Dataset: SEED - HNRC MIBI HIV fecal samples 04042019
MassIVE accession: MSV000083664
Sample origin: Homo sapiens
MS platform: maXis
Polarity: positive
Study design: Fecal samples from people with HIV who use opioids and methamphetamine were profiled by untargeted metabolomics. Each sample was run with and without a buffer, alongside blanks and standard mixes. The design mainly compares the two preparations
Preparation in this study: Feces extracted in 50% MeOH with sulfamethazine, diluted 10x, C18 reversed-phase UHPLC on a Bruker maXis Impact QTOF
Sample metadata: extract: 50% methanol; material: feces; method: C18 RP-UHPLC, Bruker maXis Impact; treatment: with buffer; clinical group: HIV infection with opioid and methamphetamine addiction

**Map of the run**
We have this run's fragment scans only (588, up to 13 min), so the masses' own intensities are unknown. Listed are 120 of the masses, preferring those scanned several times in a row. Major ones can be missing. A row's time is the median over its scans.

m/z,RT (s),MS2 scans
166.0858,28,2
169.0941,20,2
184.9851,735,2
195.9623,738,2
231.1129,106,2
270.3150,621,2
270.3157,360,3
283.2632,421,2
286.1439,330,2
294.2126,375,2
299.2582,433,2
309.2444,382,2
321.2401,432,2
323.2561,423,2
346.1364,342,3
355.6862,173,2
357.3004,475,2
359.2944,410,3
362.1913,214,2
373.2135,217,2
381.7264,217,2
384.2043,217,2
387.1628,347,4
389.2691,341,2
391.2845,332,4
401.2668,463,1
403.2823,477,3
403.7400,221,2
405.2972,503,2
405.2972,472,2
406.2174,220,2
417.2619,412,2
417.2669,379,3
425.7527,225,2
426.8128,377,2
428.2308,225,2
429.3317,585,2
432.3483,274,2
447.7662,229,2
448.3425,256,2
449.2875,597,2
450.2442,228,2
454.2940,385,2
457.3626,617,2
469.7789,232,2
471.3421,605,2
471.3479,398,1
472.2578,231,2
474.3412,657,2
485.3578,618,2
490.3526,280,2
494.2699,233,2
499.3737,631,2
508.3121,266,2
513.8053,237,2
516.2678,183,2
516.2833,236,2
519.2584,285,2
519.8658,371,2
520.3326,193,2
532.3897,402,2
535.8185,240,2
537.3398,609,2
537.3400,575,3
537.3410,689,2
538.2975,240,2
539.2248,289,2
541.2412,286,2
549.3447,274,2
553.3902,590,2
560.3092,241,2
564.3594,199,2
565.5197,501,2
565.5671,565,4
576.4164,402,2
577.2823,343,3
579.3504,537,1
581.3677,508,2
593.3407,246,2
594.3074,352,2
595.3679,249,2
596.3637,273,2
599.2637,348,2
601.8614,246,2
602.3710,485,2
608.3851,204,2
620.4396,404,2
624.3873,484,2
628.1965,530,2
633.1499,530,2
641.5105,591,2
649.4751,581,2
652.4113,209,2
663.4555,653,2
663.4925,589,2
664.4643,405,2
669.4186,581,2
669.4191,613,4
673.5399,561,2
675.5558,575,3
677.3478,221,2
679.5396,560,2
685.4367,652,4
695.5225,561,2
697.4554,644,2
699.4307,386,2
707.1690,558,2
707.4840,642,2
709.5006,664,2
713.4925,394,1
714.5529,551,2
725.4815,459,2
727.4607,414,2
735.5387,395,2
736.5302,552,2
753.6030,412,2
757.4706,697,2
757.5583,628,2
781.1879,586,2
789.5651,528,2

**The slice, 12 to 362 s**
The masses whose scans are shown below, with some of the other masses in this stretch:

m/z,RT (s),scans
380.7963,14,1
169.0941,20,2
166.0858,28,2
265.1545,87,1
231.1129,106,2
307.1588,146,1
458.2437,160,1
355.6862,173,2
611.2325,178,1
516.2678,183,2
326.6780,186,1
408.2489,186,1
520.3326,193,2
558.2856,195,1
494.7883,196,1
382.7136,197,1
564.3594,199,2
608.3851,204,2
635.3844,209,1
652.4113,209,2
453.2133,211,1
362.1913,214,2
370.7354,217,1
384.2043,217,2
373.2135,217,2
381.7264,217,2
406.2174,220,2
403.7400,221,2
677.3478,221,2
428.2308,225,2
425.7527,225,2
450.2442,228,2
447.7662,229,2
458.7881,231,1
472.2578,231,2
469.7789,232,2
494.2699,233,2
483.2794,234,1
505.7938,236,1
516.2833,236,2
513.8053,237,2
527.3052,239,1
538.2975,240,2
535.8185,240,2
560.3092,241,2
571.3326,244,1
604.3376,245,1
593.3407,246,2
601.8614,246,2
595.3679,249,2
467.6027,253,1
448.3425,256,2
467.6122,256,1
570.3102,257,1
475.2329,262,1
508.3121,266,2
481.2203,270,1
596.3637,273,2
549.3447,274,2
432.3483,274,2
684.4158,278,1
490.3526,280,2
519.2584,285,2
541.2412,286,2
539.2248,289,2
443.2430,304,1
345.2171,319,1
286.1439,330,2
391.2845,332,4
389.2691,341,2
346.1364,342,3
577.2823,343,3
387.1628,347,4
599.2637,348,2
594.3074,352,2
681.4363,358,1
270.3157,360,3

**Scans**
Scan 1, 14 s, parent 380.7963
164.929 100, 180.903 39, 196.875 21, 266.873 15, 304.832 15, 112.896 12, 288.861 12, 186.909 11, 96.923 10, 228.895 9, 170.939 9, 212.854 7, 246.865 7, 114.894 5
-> Likely inorganic or metal-containing ion. Estimated probability 0.65.

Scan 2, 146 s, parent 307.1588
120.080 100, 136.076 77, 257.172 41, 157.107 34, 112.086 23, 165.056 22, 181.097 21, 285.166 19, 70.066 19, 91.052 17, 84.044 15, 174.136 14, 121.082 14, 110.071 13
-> Low-mass fragments fit 157.107 C6H13N4O+, 136.076 C8H10NO+, 120.080 C8H10N+, 110.071 C5H8N3+, 84.044 C4H6NO+. Commonly read as 136.076 (tyrosine immonium), 120.080 (phenylalanine immonium), 84.044 (glutamate or glutamine fragment), though other structures fit.

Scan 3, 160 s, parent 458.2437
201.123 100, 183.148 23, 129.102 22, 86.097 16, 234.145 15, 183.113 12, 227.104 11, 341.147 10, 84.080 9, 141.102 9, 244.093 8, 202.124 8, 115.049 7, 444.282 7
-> Low-mass fragments fit 141.102 C7H13N2O+, 129.102 C6H13N2O+, 115.049 C4H7N2O2+, 86.097 C5H12N+, 84.080 C5H10N+. Commonly read as 86.097 (leucine or isoleucine immonium), though other structures fit.

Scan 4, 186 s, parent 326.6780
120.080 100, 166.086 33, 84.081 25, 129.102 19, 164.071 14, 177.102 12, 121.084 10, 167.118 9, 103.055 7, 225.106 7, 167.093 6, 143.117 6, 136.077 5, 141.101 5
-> Low-mass fragments fit 120.080 C8H10N+, 84.081 C5H10N+. Commonly read as 120.080 (phenylalanine immonium), 84.081 (lysine or pipecolate immonium), though other structures fit.

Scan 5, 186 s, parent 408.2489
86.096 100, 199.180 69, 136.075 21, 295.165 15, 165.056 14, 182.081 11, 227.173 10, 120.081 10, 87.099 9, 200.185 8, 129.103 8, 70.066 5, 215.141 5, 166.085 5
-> [M+H]+ of C21H33N3O5; a weak lead is Ile-Ile-Tyr, CCC(C)C(N)C(=O)NC(C(=O)NC(Cc1ccc(O)cc1)C(=O)O)C(C)CC or something close to it. Estimated probability 0.52.
Peak assignments: m/z 86.096 C5H12N+ | m/z 120.081 C8H10N+ | m/z 136.075 C8H10NO+ | m/z 182.081 C9H12NO3+ | m/z 199.180 C11H23N2O+ | m/z 295.165 C15H23N2O4+
Candidates for C21H33N3O5 [M+H]+, with the chance of each: Ile-Ile-Tyr, CCC(C)C(N)C(=O)NC(C(=O)NC(Cc1ccc(O)cc1)C(=O)O)C(C)CC 14% | Ile-Leu-Tyr, CCC(C)C(N)C(=O)NC(CC(C)C)C(=O)NC(Cc1ccc(O)cc1)C(=O)O 8% | Leu-Leu-Tyr, CC(C)CC(N)C(=O)NC(CC(C)C)C(=O)NC(Cc1ccc(O)cc1)C(=O)O 6% | Leu-Ile-Tyr, CCC(C)C(NC(=O)C(N)CC(C)C)C(=O)NC(Cc1ccc(O)cc1)C(=O)O 6% | other 66%

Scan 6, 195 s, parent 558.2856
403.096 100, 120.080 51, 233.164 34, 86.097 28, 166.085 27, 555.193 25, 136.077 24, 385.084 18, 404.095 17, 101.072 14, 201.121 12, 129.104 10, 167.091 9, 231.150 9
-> Ion formula probably C23H40N7O9+. The call may need more than this one scan. Estimated probability 0.61.
Peak assignments: m/z 86.097 C5H12N+ | m/z 101.072 C4H9N2O+ | m/z 120.080 C8H10N+ | m/z 166.085 C9H12NO2+ | m/z 233.164 C14H21N2O+ | m/z 385.084 C13H15N5O9+•

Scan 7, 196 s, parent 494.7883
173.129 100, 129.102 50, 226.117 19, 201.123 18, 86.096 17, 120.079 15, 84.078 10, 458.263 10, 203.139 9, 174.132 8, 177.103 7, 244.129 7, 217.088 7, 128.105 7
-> Low-mass fragments fit 129.102 C6H13N2O+, 86.096 C5H12N+. Commonly read as 86.096 (leucine or isoleucine immonium), though other structures fit.

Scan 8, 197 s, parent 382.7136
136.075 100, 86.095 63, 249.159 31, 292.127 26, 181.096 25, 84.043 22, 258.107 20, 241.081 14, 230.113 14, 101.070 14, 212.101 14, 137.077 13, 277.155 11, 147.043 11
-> Low-mass fragments fit 136.075 C8H10NO+, 101.070 C4H9N2O+. Commonly read as 136.075 (tyrosine immonium), though other structures fit.

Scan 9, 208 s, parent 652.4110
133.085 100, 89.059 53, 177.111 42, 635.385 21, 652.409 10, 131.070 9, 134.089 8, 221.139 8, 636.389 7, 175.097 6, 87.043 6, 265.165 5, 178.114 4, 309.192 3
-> C28H58O15, [M+NH4]+: HO-PEG14-OH or an isomer (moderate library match). OCCOCCOCCOCCOCCOCCOCCOCCOCCOCCOCCOCCOCCOCCO.
Peak assignments: m/z 87.043 C4H7O2+ | m/z 89.059 C4H9O2+ | m/z 131.070 C6H11O3+ | m/z 133.085 C6H13O3+ | m/z 175.097 C8H15O4+ | m/z 177.111 C8H17O4+ | m/z 652.409 C28H62NO15+ precursor

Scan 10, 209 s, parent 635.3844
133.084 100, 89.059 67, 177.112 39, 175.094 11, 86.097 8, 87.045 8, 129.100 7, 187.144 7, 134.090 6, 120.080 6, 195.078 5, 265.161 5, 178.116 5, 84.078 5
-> Appears at about the same time as scan 9, and the two masses fit one molecule, C28H58O15, as [M+NH4]+ there and [M+H]+ here. So this ion is probably C28H59O15+.

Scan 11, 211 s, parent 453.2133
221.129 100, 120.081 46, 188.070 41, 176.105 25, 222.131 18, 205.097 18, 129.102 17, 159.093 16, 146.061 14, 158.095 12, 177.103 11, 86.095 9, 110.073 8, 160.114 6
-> Likely CC(O)C(N)C(=O)NC(Cc1ccccc1)C(=O)NC(Cc1c[nH]c2ccccc12)C(=O)O or a close isomer (C24H28N4O5, [M+H]+). Estimated probability 0.73.
Peak assignments: m/z 120.081 C8H10N+ | m/z 129.102 C6H13N2O+ | m/z 158.095 C11H12N+ | m/z 188.070 C11H10NO2+ | m/z 205.097 C11H13N2O2+ | m/z 221.129 C12H17N2O2+

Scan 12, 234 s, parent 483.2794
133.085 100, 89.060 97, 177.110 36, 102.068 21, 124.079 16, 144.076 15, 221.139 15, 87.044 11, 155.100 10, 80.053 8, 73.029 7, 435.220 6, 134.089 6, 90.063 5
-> Low-mass fragments fit 144.076 C5H10N3O2+, 133.085 C6H13O3+, 89.060 C4H9O2+, 87.044 C4H7O2+. Commonly read as 133.085 (polyethylene glycol unit), 89.060 (polyethylene glycol unit), though other structures fit.

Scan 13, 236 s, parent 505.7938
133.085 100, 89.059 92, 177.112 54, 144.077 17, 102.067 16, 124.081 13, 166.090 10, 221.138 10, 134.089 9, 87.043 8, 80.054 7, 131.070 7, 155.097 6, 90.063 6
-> Low-mass fragments fit 133.085 C6H13O3+, 131.070 C6H11O3+, 89.059 C4H9O2+. Commonly read as 133.085 (polyethylene glycol unit), 89.059 (polyethylene glycol unit), though other structures fit.

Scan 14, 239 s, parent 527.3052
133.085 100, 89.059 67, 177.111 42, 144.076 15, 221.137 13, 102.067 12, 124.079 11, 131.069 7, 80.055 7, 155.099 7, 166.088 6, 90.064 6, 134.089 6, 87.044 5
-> Low-mass fragments fit 144.076 C5H10N3O2+, 133.085 C6H13O3+, 131.069 C6H11O3+, 89.059 C4H9O2+, 87.044 C4H7O2+. Commonly read as 133.085 (polyethylene glycol unit), 89.059 (polyethylene glycol unit), though other structures fit.

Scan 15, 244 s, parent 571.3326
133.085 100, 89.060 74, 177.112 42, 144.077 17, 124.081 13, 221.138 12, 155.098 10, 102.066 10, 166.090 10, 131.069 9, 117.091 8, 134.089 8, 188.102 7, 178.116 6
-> Ion formula probably C26H51O13+. The call may need more than this one scan. Estimated probability 0.52.
Peak assignments: m/z 89.060 C4H9O2+ | m/z 117.091 C6H13O2+ | m/z 131.069 C6H11O3+ | m/z 133.085 C6H13O3+ | m/z 177.112 C8H17O4+ | m/z 221.138 C10H21O5+

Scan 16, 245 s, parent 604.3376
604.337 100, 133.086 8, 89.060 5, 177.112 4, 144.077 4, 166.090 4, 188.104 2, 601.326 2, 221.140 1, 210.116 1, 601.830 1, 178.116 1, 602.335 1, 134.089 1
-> Low-mass fragments fit 133.086 C6H13O3+, 89.060 C4H9O2+. Commonly read as 133.086 (polyethylene glycol unit), 89.060 (polyethylene glycol unit), though other structures fit.

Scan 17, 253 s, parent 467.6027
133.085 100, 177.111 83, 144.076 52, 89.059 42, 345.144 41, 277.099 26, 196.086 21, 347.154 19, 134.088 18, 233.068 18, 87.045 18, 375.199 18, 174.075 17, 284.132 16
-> Low-mass fragments fit 144.076 C5H10N3O2+, 89.059 C4H9O2+. Commonly read as 89.059 (polyethylene glycol unit), though other structures fit.

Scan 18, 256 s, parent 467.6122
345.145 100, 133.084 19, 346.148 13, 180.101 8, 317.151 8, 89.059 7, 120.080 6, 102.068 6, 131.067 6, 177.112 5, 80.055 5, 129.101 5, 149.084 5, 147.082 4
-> Low-mass fragments fit 120.080 C8H10N+, 89.059 C4H9O2+.

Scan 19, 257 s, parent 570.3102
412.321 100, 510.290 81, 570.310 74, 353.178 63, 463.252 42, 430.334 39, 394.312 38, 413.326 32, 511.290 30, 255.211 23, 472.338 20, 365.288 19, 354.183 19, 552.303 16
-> Likely formula C29H47NO8S ([M+H]+, ion C29H48NO8S+).

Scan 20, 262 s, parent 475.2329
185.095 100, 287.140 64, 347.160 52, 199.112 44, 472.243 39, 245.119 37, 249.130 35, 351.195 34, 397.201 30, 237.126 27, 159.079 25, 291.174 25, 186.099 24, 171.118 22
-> Ion formula C26H35O8+; adduct and structure open.

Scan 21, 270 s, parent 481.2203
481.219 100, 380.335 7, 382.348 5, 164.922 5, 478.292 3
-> Ion formula C26H34NaO7+; adduct and structure open. This ion alone may not settle the call.

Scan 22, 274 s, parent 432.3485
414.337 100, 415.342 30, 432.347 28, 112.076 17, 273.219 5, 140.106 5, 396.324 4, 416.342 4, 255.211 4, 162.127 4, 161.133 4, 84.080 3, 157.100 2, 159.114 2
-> Ion formula C27H46NO3+; adduct and structure open.

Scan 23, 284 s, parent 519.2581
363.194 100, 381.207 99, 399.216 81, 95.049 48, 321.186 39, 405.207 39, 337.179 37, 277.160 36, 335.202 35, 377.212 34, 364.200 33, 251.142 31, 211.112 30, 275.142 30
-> Likely formula C28H38O9 ([M+H]+, ion C28H39O9+).

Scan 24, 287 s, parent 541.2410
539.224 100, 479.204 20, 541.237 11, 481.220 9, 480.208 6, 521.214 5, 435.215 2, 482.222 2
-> Comes out with scan 23, and the two masses fit one molecule, C28H38O9, as [M+H]+ there and [M+Na]+ here. So this ion is probably C28H38NaO9+.

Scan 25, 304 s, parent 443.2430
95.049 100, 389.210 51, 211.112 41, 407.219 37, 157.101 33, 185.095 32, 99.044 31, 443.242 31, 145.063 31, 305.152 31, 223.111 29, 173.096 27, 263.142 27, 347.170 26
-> Likely formula C26H34O6 ([M+H]+, ion C26H35O6+). Estimated probability 0.71.
Peak assignments: m/z 95.049 C6H7O+ | m/z 99.044 C5H7O2+ | m/z 157.101 C12H13+ | m/z 173.096 C12H13O+ | m/z 185.095 C13H13O+ | m/z 211.112 C15H15O+ | m/z 223.111 C16H15O+ | m/z 263.142 C19H19O+ | m/z 389.210 C26H29O3+ (loss of 3 H2O) | m/z 407.219 C26H31O4+ (loss of 2 H2O) | m/z 443.242 C26H35O6+ precursor
Candidates for C26H34O6 [M+H]+, with the chance of each: CC12C(=O)CC3C(C)(C1=CCC2c1ccoc1)C(O)C1OCC2(C)C(O)CC(O)C3(C)C12 18% | CC12CCC3C(C)(C(=O)CC4C(C)(C)C(O)CC(O)C34C)C1=CC(=O)OC2c1ccoc1 (in silico) 3% | other 79%

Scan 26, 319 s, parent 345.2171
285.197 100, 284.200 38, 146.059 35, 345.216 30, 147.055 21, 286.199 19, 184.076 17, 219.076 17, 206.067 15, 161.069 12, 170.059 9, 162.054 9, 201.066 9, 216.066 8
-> Likely formula C20H28N2O3 ([M+H]+, ion C20H29N2O3+). Estimated probability 0.85.
Peak assignments: m/z 146.059 C9H8NO+ | m/z 147.055 C8H7N2O+ | m/z 162.054 C9H8NO2+ | m/z 170.059 C11H8NO+ | m/z 184.076 C12H10NO+ | m/z 201.066 C11H9N2O2+ | m/z 206.067 C10H10N2O3+• | m/z 219.076 C11H11N2O3+ | m/z 284.200 C19H26NO+ (loss of CH3NO2) | m/z 345.216 C20H29N2O3+ precursor

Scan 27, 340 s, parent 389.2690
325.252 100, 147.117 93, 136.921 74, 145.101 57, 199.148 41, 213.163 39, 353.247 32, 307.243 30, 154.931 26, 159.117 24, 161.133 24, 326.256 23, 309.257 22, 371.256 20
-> Tentatively 3,12-Diketocholanic acid, CC(CCC(=O)O)C1CCC2C3CCC4CC(=O)CCC4(C)C3CC(=O)C12C (C24H36O4, [M+H]+). Estimated probability 0.67.
Peak assignments: m/z 145.101 C11H13+ | m/z 147.117 C11H15+ | m/z 159.117 C12H15+ | m/z 161.133 C12H17+ | m/z 199.148 C15H19+ | m/z 213.163 C16H21+ | m/z 309.257 C23H33+ (loss of CH4O4) | m/z 325.252 C23H33O+ (loss of CH2O2 + H2O) | m/z 353.247 C24H33O2+ (loss of 2 H2O) | m/z 371.256 C24H35O3+ (loss of H2O)
Candidates for C24H36O4 [M+H]+, with the chance of each: 3,12-Diketocholanic acid, CC(CCC(=O)O)C1CCC2C3CCC4CC(=O)CCC4(C)C3CC(=O)C12C 67% | 7,12-Dioxo-5beta-cholan-24-oic acid, CC(CCC(=O)O)C1CCC2C3C(=O)CC4CCCCC4(C)C3CC(=O)C12C 3% | other 30%

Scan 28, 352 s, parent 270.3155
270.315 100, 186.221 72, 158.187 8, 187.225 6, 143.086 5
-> Ion formula C18H40N+; adduct and structure open. Estimated probability 1.00.
Peak assignments: m/z 186.221 C12H28N+ (loss of C6H12) | m/z 270.315 C18H40N+ precursor

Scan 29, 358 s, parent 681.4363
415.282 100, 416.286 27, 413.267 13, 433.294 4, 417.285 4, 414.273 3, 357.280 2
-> No confident match or formula.

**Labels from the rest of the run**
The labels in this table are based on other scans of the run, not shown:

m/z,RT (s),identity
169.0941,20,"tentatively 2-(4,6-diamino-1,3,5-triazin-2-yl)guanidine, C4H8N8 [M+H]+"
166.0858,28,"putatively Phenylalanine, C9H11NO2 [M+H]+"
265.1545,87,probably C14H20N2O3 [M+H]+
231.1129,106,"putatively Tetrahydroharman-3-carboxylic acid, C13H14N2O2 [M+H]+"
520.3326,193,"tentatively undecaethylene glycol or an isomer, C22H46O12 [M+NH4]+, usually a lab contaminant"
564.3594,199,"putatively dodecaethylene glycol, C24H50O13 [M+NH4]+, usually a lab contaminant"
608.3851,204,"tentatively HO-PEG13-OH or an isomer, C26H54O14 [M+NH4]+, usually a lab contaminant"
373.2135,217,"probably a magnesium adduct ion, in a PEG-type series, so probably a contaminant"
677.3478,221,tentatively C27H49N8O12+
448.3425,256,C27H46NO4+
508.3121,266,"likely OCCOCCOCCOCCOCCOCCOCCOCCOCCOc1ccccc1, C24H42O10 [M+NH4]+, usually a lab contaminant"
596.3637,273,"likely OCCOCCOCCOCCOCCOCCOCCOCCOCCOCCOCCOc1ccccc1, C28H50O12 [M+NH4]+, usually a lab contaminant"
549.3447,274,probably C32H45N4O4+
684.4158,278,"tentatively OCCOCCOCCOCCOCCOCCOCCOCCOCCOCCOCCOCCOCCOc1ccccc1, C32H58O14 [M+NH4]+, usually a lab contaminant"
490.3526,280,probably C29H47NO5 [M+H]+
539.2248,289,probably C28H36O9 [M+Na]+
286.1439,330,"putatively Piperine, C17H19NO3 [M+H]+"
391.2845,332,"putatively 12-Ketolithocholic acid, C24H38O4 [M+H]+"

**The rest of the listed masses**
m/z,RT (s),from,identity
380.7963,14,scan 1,probably an inorganic or metal-containing ion
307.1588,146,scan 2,no label
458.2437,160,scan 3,no label
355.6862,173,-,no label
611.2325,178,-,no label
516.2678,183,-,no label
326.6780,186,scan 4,no label
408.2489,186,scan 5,"tentatively Ile-Ile-Tyr or an isomer, C21H33N3O5 [M+H]+"
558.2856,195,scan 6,tentatively C23H40N7O9+
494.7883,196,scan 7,no label
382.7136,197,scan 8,no label
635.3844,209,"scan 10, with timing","probably [M+H]+ of the molecule that gives 652.4113 (tentatively HO-PEG14-OH or an isomer), usually a lab contaminant"
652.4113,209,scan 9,"tentatively HO-PEG14-OH or an isomer, C28H58O15 [M+NH4]+, usually a lab contaminant"
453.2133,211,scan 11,"likely CC(O)C(N)C(=O)NC(Cc1ccccc1)C(=O)NC(Cc1c[nH]c2ccccc12)C(=O)O or an isomer, C24H28N4O5 [M+H]+"
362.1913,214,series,"likely an ethoxylated polymer, in a series with steps of C2H4O"
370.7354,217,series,"likely an ethoxylated polymer, in a series with steps of C2H4O"
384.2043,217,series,"likely an ethoxylated polymer, in a series with steps of C2H4O"
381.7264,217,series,"likely an ethoxylated polymer, in a series with steps of C2H4O"
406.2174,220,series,"likely an ethoxylated polymer, in a series with steps of C2H4O"
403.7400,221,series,"likely an ethoxylated polymer, in a series with steps of C2H4O"
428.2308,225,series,"likely an ethoxylated polymer, in a series with steps of C2H4O"
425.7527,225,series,"likely an ethoxylated polymer, in a series with steps of C2H4O"
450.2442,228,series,"likely an ethoxylated polymer, in a series with steps of C2H4O"
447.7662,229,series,"likely an ethoxylated polymer, in a series with steps of C2H4O"
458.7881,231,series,"likely an ethoxylated polymer, in a series with steps of C2H4O"
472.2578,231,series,"likely an ethoxylated polymer, in a series with steps of C2H4O"
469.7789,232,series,"likely an ethoxylated polymer, in a series with steps of C2H4O"
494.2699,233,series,"likely an ethoxylated polymer, in a series with steps of C2H4O"
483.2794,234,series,"likely an ethoxylated polymer, in a series with steps of C2H4O"
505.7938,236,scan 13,no label
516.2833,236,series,"likely an ethoxylated polymer, in a series with steps of C2H4O"
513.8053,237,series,"likely an ethoxylated polymer, in a series with steps of C2H4O"
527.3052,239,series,"likely an ethoxylated polymer, in a series with steps of C2H4O"
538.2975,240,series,"likely an ethoxylated polymer, in a series with steps of C2H4O"
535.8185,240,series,"likely an ethoxylated polymer, in a series with steps of C2H4O"
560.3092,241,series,"likely an ethoxylated polymer, in a series with steps of C2H4O"
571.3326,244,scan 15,"tentatively C26H51O13+, in a PEG-type series, so probably a contaminant"
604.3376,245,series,"likely an ethoxylated polymer, in a series with steps of C2H4O"
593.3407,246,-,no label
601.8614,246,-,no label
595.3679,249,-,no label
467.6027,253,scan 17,no label
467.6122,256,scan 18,no label
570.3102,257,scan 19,probably C29H47NO8S [M+H]+
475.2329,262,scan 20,probably C26H35O8+
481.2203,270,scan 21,probably C26H34NaO7+
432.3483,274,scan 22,probably C27H46NO3+
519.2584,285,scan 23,probably C28H38O9 [M+H]+
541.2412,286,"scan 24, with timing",probably [M+Na]+ of the molecule that gives 519.2584 (C28H38O9)
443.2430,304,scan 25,probably C26H34O6 [M+H]+
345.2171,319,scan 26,probably C20H28N2O3 [M+H]+
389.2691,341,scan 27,"tentatively 3,12-Diketocholanic acid, C24H36O4 [M+H]+"
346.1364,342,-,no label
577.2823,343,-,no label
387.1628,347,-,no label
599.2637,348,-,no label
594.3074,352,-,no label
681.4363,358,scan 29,no label
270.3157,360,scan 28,C18H40N+

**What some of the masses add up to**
- At 209 s, 2 masses probably come from one molecule, tentatively HO-PEG14-OH or an isomer (C28H58O15), usually a lab contaminant: 652.4113 [M+NH4]+ and 635.3844 [M+H]+.
- At 285 s, 2 masses probably come from one molecule, C28H38O9: 519.2584 [M+H]+ and 541.2412 [M+Na]+.